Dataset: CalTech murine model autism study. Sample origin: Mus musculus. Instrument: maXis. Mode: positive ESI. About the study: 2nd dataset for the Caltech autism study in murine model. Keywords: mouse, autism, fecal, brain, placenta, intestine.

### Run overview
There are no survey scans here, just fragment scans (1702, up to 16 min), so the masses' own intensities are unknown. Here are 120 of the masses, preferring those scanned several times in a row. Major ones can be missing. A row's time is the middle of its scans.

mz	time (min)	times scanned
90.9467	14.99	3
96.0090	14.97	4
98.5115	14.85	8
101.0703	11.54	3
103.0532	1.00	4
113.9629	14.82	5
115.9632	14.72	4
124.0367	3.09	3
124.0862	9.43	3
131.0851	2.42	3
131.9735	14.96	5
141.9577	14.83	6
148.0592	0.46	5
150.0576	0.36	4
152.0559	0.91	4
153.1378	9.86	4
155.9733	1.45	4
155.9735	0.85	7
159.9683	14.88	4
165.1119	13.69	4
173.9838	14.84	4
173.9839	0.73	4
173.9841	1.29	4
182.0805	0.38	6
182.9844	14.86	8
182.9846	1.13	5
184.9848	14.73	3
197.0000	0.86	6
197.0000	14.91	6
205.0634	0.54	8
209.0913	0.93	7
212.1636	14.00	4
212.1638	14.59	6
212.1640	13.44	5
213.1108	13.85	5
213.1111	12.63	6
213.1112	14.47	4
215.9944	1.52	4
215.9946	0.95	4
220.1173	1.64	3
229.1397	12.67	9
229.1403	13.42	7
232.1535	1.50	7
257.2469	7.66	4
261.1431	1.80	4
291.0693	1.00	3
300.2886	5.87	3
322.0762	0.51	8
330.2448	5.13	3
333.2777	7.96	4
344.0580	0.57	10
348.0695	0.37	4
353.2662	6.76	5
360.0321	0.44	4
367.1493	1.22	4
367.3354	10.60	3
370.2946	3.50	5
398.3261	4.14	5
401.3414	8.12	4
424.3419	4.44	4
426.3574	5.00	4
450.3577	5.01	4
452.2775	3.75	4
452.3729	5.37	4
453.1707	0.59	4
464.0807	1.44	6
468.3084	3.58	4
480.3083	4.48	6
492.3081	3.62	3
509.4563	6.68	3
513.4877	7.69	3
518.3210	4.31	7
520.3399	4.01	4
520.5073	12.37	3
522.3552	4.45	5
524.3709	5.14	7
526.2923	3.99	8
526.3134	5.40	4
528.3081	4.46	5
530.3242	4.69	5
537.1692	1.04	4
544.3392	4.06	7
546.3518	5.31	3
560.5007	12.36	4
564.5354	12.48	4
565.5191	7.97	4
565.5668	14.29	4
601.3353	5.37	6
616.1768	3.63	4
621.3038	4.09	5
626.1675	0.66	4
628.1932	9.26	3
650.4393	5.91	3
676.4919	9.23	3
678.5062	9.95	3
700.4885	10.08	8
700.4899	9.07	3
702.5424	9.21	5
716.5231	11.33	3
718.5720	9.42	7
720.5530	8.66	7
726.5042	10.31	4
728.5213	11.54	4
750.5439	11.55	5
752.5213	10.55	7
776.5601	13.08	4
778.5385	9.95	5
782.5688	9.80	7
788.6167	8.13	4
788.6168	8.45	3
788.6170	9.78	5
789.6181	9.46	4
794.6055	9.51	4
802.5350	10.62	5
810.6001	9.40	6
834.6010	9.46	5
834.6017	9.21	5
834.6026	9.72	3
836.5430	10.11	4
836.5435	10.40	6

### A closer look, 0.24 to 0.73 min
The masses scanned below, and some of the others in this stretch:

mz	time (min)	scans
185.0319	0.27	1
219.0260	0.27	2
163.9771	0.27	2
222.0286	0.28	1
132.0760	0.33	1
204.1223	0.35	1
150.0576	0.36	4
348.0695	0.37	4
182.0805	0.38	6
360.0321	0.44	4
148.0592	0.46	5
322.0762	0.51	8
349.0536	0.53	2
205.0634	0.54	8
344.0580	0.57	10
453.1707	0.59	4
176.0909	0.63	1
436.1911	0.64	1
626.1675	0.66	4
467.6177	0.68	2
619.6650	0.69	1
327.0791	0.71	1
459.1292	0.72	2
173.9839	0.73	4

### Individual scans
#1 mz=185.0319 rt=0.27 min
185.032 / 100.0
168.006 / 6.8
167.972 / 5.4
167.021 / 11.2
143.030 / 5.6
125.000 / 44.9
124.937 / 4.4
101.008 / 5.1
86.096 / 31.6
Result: Likely Glutamine, NC(=O)CCC(N)C(=O)O (C5H10N2O3, [M+K]+). This ion alone may not settle the call. (p = 0.71).
Peak formulas, by exact mass: 185.032 C5H10KN2O3+ (precursor); 168.006 C5H7KNO3+; 167.021 C5H8KN2O2+; 125.000 C4H6KO2+

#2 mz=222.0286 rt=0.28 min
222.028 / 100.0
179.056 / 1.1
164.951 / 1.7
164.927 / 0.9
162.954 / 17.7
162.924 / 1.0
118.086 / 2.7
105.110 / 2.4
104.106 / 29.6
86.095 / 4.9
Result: Likely Phosphocholine, C[N+](C)(C)CCOP(=O)([O-])O (C5H14NO4P, [M+K]+). (p = 0.78). Class: Organic phosphoric acids and derivatives.
Peak formulas, by exact mass: 222.028 C5H14KNO4P+ (precursor); 162.954 C2H5KO4P+; 104.106 C5H14NO+ choline; 86.095 C5H12N+
Candidates for C5H14NO4P [M+K]+, with the chance of each: Phosphocholine, C[N+](C)(C)CCOP(=O)([O-])O (0.78); not listed (0.22)

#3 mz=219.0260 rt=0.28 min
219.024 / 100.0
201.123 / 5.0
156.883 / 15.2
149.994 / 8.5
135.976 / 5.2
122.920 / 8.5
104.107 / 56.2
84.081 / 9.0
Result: Reads as inorganic or metal-containing ion. A better scan would help confirm this. (p = 0.77)

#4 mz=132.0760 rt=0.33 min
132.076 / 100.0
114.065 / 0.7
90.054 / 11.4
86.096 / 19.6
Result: The ion is C4H10N3O2+.

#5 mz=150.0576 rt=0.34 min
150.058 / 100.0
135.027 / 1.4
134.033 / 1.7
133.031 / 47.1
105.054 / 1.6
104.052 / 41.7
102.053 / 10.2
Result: Likely Methionine, CSCCC(N)C(=O)O (C5H11NO2S, [M+H]+). (p = 0.80). Class: Carboxylic acids and derivatives. A better scan would help confirm this.
Peak formulas, by exact mass: 150.058 C5H12NO2S+ (precursor); 133.031 C5H9O2S+; 104.052 C4H10NS+
Candidates for C5H11NO2S [M+H]+, with the chance of each: Methionine, CSCCC(N)C(=O)O (0.80); not listed (0.20)

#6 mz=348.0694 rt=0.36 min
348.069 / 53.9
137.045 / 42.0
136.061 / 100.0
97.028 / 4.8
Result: Likely adenosine 5'-monophosphate, Nc1ncnc2c1ncn2C1OC(COP(=O)(O)O)C(O)C1O (C10H14N5O7P, [M+H]+). (p = 0.81). Class: Purine nucleotides.
Peak formulas, by exact mass: 348.069 C10H15N5O7P+ (precursor); 97.028 C5H5O2+
Candidates for C10H14N5O7P [M+H]+, with the chance of each: adenosine 5'-monophosphate, Nc1ncnc2c1ncn2C1OC(COP(=O)(O)O)C(O)C1O (0.81); 3'-AMP, Nc1ncnc2c1ncn2C1OC(CO)C(OP(=O)(O)O)C1O (0.03); not listed (0.16)

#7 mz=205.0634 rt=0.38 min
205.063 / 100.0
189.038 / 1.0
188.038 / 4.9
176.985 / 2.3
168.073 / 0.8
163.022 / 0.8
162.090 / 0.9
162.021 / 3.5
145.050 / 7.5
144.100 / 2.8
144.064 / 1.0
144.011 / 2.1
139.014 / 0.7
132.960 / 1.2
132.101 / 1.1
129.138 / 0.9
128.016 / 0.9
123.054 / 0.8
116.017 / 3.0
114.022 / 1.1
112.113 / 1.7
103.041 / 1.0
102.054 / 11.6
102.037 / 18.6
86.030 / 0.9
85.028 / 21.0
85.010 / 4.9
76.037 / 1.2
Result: Likely formula C7H12N2O3S ([M+H]+, ion C7H13N2O3S+). (p = 0.83). Class: Carboxylic acids and derivatives.
Peak formulas, by exact mass: 205.063 C7H13N2O3S+ (precursor); 162.021 C5H8NO3S+; 144.064 C6H10NO3+; 144.011 C5H6NO2S+; 128.016 C5H6NOS+; 116.017 C4H6NOS+; 102.054 C4H8NO2+; 102.037 C4H8NS+; 85.028 C4H5O2+; 85.010 C4H5S+
Candidates for C7H12N2O3S [M+H]+, with the chance of each: 2-[(2-methyl-1,3-thiazolidine-4-carbonyl)amino]acetic acid, CC1NC(C(=O)NCC(=O)O)CS1 (0.32); not listed (0.68)

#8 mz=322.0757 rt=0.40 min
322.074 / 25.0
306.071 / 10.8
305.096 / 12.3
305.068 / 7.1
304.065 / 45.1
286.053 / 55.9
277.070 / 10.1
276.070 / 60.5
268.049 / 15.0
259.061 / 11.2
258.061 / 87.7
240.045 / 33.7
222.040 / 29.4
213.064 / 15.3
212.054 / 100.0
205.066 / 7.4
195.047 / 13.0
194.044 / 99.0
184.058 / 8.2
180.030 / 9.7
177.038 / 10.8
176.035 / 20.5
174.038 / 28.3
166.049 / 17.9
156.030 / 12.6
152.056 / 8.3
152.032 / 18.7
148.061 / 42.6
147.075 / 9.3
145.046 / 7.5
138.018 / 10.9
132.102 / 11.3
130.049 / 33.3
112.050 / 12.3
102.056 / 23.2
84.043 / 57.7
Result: Likely formula C11H15NO10 ([M+H]+, ion C11H16NO10+). (p = 0.96). Class: Carboxylic acids and derivatives.
Peak formulas, by exact mass: 322.074 C11H16NO10+ (precursor); 304.065 C11H14NO9+; 286.053 C11H12NO8+; 276.070 C10H14NO8+; 258.061 C10H12NO7+; 222.040 C10H8NO5+; 212.054 C9H10NO5+; 194.044 C9H8NO4+; 180.030 C8H6NO4+; 177.038 C6H9O6+; 166.049 C8H8NO3+; 152.056 C4H10NO5+; 148.061 C5H10NO4+; 138.018 C6H4NO3+; 130.049 C5H8NO3+; 84.043 C4H6NO+
Candidates for C11H15NO10 [M+H]+, with the chance of each: O=C(O)CCC(NC(=O)CC(O)(CC(=O)O)C(=O)O)C(=O)O (0.37); O=C(O)CCC(NC(=O)C(O)(CC(=O)O)CC(=O)O)C(=O)O (0.11); NC(CCC(=O)O)C(=O)OC(CC(=O)O)(CC(=O)O)C(=O)O (0.06); not listed (0.46)

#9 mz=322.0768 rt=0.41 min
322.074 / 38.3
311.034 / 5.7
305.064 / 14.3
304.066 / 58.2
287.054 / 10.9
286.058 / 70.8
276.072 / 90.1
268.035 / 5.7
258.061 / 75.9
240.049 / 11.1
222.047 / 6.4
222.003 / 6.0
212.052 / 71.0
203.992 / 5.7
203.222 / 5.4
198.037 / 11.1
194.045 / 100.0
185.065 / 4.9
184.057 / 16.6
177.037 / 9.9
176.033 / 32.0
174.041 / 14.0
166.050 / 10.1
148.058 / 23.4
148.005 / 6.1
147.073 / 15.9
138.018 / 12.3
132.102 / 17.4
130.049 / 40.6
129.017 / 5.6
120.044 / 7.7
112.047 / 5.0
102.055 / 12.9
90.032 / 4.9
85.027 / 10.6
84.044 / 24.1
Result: Likely formula C11H15NO10 ([M+H]+, ion C11H16NO10+). (p = 0.94). Class: Carboxylic acids and derivatives.
Peak formulas, by exact mass: 322.074 C11H16NO10+ (precursor); 304.066 C11H14NO9+; 276.072 C10H14NO8+; 258.061 C10H12NO7+; 240.049 C10H10NO6+; 194.045 C9H8NO4+; 185.065 C5H13O7+; 176.033 C9H6NO3+; 166.050 C8H8NO3+; 138.018 C6H4NO3+; 130.049 C5H8NO3+; 129.017 C5H5O4+; 120.044 C7H6NO+; 102.055 C4H8NO2+; 85.027 C4H5O2+; 84.044 C4H6NO+
Candidates for C11H15NO10 [M+H]+, with the chance of each: O=C(O)CCC(NC(=O)CC(O)(CC(=O)O)C(=O)O)C(=O)O (0.37); O=C(O)CCC(NC(=O)C(O)(CC(=O)O)CC(=O)O)C(=O)O (0.11); NC(CCC(=O)O)C(=O)OC(CC(=O)O)(CC(=O)O)C(=O)O (0.06); not listed (0.46)

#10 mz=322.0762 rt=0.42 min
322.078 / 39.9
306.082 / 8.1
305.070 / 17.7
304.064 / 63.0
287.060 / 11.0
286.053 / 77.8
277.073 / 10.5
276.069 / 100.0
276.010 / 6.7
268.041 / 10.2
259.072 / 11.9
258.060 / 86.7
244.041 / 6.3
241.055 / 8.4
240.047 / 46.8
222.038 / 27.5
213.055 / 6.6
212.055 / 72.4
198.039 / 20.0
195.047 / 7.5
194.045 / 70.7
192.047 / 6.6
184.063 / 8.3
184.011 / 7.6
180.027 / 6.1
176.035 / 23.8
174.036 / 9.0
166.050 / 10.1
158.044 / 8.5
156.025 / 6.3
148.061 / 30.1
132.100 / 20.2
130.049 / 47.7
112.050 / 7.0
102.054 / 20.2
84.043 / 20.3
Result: Likely formula C11H15NO10 ([M+H]+, ion C11H16NO10+). (p = 0.95). Class: Carboxylic acids and derivatives.
Peak formulas, by exact mass: 322.078 C11H16NO10+ (precursor); 304.064 C11H14NO9+; 286.053 C11H12NO8+; 276.069 C10H14NO8+; 258.060 C10H12NO7+; 241.055 C7H13O9+; 222.038 C10H8NO5+; 212.055 C9H10NO5+; 198.039 C8H8NO5+; 194.045 C9H8NO4+; 176.035 C9H6NO3+; 166.050 C8H8NO3+; 158.044 C6H8NO4+; 148.061 C5H10NO4+; 130.049 C5H8NO3+; 102.054 C4H8NO2+; 84.043 C4H6NO+
Candidates for C11H15NO10 [M+H]+, with the chance of each: O=C(O)CCC(NC(=O)CC(O)(CC(=O)O)C(=O)O)C(=O)O (0.37); O=C(O)CCC(NC(=O)C(O)(CC(=O)O)CC(=O)O)C(=O)O (0.11); NC(CCC(=O)O)C(=O)OC(CC(=O)O)(CC(=O)O)C(=O)O (0.06); not listed (0.46)

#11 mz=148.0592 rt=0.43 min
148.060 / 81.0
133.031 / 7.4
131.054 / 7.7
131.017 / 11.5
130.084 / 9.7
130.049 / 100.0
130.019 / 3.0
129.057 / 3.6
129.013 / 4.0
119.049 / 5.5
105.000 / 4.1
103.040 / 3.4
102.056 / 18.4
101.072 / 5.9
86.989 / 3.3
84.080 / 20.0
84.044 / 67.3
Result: Likely glutamic acid, NC(CCC(=O)O)C(=O)O (C5H9NO4, [M+H]+). (p = 0.82). Class: Carboxylic acids and derivatives. A better scan would help confirm this.
Peak formulas, by exact mass: 148.060 C5H10NO4+ (precursor); 130.049 C5H8NO3+; 84.044 C4H6NO+
Candidates for C5H9NO4 [M+H]+, with the chance of each: glutamic acid, NC(CCC(=O)O)C(=O)O (0.82); not listed (0.18)

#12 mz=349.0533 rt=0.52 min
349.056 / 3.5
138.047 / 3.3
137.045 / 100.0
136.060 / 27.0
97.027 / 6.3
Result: Tentatively Inosine-5'-monophosphate, O=c1nc[nH]c2c1ncn2C1OC(COP(=O)(O)O)C(O)C1O (C10H13N4O8P, [M+H]+). (p = 0.68). Class: Purine nucleotides.
Peak formulas, by exact mass: 349.056 C10H14N4O8P+ (precursor); 136.060 C4H10NO4+
Candidates for C10H13N4O8P [M+H]+, with the chance of each: Inosine-5'-monophosphate, O=c1nc[nH]c2c1ncn2C1OC(COP(=O)(O)O)C(O)C1O (0.68); not listed (0.32)

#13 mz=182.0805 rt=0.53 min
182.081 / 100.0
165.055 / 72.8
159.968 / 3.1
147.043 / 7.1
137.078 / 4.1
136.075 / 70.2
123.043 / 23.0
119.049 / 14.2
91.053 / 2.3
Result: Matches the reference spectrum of Tyrosine. Formula C9H11NO3, ion [M+H]+, structure NC(Cc1ccc(O)cc1)C(=O)O. Class: Organic acids and derivatives / Carboxylic acids and derivatives.
Peak formulas, by exact mass: 182.081 C9H12NO3+ (precursor); 165.055 C9H9O3+; 147.043 C9H7O2+; 136.075 C8H10NO+; 123.043 C7H7O2+; 119.049 C8H7O+

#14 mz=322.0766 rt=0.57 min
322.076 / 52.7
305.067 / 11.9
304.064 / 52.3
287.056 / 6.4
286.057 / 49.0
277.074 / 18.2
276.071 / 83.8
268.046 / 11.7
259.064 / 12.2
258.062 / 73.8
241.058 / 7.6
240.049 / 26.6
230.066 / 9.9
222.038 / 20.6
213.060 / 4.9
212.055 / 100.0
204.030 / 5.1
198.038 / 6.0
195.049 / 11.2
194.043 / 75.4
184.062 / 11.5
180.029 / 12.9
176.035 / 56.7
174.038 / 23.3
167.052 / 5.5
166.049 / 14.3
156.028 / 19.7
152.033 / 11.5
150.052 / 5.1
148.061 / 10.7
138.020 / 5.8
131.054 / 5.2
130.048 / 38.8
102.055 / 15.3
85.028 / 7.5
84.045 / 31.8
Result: Likely formula C11H15NO10 ([M+H]+, ion C11H16NO10+). (p = 0.96). Class: Carboxylic acids and derivatives.
Peak formulas, by exact mass: 322.076 C11H16NO10+ (precursor); 304.064 C11H14NO9+; 286.057 C11H12NO8+; 276.071 C10H14NO8+; 240.049 C10H10NO6+; 230.066 C9H12NO6+; 222.038 C10H8NO5+; 212.055 C9H10NO5+; 204.030 C10H6NO4+; 198.038 C8H8NO5+; 194.043 C9H8NO4+; 180.029 C8H6NO4+; 174.038 C6H8NO5+; 166.049 C8H8NO3+; 156.028 C6H6NO4+; 152.033 C7H6NO3+; 148.061 C5H10NO4+; 102.055 C4H8NO2+; 85.028 C4H5O2+; 84.045 C4H6NO+
Candidates for C11H15NO10 [M+H]+, with the chance of each: O=C(O)CCC(NC(=O)CC(O)(CC(=O)O)C(=O)O)C(=O)O (0.37); O=C(O)CCC(NC(=O)C(O)(CC(=O)O)CC(=O)O)C(=O)O (0.11); NC(CCC(=O)O)C(=O)OC(CC(=O)O)(CC(=O)O)C(=O)O (0.06); not listed (0.46)

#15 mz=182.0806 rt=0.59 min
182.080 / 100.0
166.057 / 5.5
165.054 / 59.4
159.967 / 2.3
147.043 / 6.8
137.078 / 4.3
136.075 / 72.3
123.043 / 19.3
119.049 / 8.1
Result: Level 2: Tyrosine | C9H11NO3 | [M+H]+ | NC(Cc1ccc(O)cc1)C(=O)O. Class: Carboxylic acids and derivatives.
Peak formulas, by exact mass: 182.080 C9H12NO3+ (precursor); 165.054 C9H9O3+; 147.043 C9H7O2+; 136.075 C8H10NO+; 123.043 C7H7O2+; 119.049 C8H7O+

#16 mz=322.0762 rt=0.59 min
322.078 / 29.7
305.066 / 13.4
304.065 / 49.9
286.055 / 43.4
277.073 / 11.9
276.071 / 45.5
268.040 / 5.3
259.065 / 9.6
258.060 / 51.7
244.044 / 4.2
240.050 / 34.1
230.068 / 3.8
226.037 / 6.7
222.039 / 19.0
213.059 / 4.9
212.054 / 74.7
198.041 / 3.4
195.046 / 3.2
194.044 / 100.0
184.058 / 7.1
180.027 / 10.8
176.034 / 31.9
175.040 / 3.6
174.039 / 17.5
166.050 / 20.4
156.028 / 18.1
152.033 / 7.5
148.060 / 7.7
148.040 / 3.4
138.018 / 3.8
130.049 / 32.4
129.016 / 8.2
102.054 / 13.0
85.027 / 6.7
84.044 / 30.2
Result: The ion is C11H16NO10+. (p = 1.00). Class: Carboxylic acids and derivatives.
Peak formulas, by exact mass: 322.078 C11H16NO10+ (precursor); 304.065 C11H14NO9+; 286.055 C11H12NO8+; 276.071 C10H14NO8+; 258.060 C10H12NO7+; 244.044 C9H10NO7+; 240.050 C10H10NO6+; 222.039 C10H8NO5+; 212.054 C9H10NO5+; 194.044 C9H8NO4+; 180.027 C8H6NO4+; 176.034 C9H6NO3+; 174.039 C6H8NO5+; 166.050 C8H8NO3+; 156.028 C6H6NO4+; 152.033 C7H6NO3+; 148.060 C5H10NO4+; 130.049 C5H8NO3+; 102.054 C4H8NO2+; 84.044 C4H6NO+

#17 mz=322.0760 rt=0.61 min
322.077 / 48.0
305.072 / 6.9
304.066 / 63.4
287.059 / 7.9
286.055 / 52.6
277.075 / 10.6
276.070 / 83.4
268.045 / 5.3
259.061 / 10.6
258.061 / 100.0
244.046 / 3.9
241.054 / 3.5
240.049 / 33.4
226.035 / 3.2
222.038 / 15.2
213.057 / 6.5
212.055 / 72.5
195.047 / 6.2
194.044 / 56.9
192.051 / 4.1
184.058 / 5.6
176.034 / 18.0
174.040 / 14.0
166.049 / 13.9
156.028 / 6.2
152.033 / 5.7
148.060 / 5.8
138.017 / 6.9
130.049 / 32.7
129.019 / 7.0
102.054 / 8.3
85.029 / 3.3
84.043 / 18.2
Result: The ion is C11H16NO10+. (p = 1.00). Class: Carboxylic acids and derivatives.
Peak formulas, by exact mass: 322.077 C11H16NO10+ (precursor); 304.066 C11H14NO9+; 286.055 C11H12NO8+; 276.070 C10H14NO8+; 268.045 C11H10NO7+; 258.061 C10H12NO7+; 240.049 C10H10NO6+; 222.038 C10H8NO5+; 212.055 C9H10NO5+; 194.044 C9H8NO4+; 192.051 C6H10NO6+; 176.034 C9H6NO3+; 174.040 C6H8NO5+; 166.049 C8H8NO3+; 156.028 C6H6NO4+; 152.033 C7H6NO3+; 148.060 C5H10NO4+; 138.017 C6H4NO3+; 130.049 C5H8NO3+; 129.019 C5H5O4+; 102.054 C4H8NO2+; 84.043 C4H6NO+

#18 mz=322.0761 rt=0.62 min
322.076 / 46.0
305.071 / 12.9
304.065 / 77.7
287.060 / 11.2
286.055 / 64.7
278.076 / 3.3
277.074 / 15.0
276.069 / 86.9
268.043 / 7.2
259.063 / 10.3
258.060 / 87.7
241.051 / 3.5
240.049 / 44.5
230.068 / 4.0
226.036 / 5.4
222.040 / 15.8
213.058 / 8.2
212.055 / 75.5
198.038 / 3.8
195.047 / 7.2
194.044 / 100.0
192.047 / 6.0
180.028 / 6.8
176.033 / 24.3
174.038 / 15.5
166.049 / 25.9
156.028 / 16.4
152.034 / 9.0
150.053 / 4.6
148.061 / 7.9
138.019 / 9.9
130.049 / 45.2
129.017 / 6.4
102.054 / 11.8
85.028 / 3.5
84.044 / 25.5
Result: The ion is C11H16NO10+. (p = 1.00). Class: Carboxylic acids and derivatives.
Peak formulas, by exact mass: 322.076 C11H16NO10+ (precursor); 304.065 C11H14NO9+; 286.055 C11H12NO8+; 276.069 C10H14NO8+; 268.043 C11H10NO7+; 258.060 C10H12NO7+; 240.049 C10H10NO6+; 222.040 C10H8NO5+; 212.055 C9H10NO5+; 194.044 C9H8NO4+; 180.028 C8H6NO4+; 176.033 C9H6NO3+; 174.038 C6H8NO5+; 166.049 C8H8NO3+; 156.028 C6H6NO4+; 152.034 C7H6NO3+; 150.053 C8H8NO2+; 148.061 C5H10NO4+; 138.019 C6H4NO3+; 130.049 C5H8NO3+; 129.017 C5H5O4+; 102.054 C4H8NO2+; 84.044 C4H6NO+

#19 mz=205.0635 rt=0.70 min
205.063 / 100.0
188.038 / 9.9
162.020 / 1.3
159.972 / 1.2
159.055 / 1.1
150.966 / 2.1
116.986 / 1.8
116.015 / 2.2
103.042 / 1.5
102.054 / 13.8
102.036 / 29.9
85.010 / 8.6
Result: Likely formula C7H12N2O3S ([M+H]+, ion C7H13N2O3S+). (p = 0.84). Class: Carboxylic acids and derivatives.
Peak formulas, by exact mass: 205.063 C7H13N2O3S+ (precursor); 188.038 C7H10NO3S+; 116.015 C4H6NOS+; 102.054 C4H8NO2+; 102.036 C4H8NS+; 85.010 C4H5S+
Candidates for C7H12N2O3S [M+H]+, with the chance of each: 2-[(2-methyl-1,3-thiazolidine-4-carbonyl)amino]acetic acid, CC1NC(C(=O)NCC(=O)O)CS1 (0.30); not listed (0.70)

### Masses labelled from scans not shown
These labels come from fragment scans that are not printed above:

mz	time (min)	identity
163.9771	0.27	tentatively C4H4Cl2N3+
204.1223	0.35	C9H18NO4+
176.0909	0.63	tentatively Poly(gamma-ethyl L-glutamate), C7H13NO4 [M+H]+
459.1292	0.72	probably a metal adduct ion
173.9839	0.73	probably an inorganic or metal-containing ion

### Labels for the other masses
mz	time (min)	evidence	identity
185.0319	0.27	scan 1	likely Glutamine, C5H10N2O3 [M+K]+
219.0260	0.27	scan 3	probably an inorganic or metal-containing ion
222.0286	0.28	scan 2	likely Phosphocholine, C5H14NO4P [M+K]+
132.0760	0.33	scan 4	probably C4H10N3O2+
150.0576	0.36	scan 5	likely Methionine, C5H11NO2S [M+H]+
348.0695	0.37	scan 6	likely adenosine 5'-monophosphate, C10H14N5O7P [M+H]+
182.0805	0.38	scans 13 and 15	putatively Tyrosine, C9H11NO3 [M+H]+
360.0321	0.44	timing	probably [M+K]+ of the molecule that gives 322.0762 (C11H15NO10)
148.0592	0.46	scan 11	likely glutamic acid, C5H9NO4 [M+H]+
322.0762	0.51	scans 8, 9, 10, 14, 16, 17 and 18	probably C11H15NO10 [M+H]+
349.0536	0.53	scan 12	tentatively Inosine-5'-monophosphate, C10H13N4O8P [M+H]+
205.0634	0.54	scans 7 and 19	probably C7H12N2O3S [M+H]+
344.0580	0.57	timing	probably [M+Na]+ of the molecule that gives 322.0762 (C11H15NO10)
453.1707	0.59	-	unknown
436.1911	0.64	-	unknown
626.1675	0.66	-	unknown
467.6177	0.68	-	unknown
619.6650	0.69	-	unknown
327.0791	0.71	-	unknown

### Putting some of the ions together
- At 0.51 min, 3 masses probably come from one molecule, C11H15NO10: 322.0762 [M+H]+, 344.0580 [M+Na]+ and 360.0321 [M+K]+.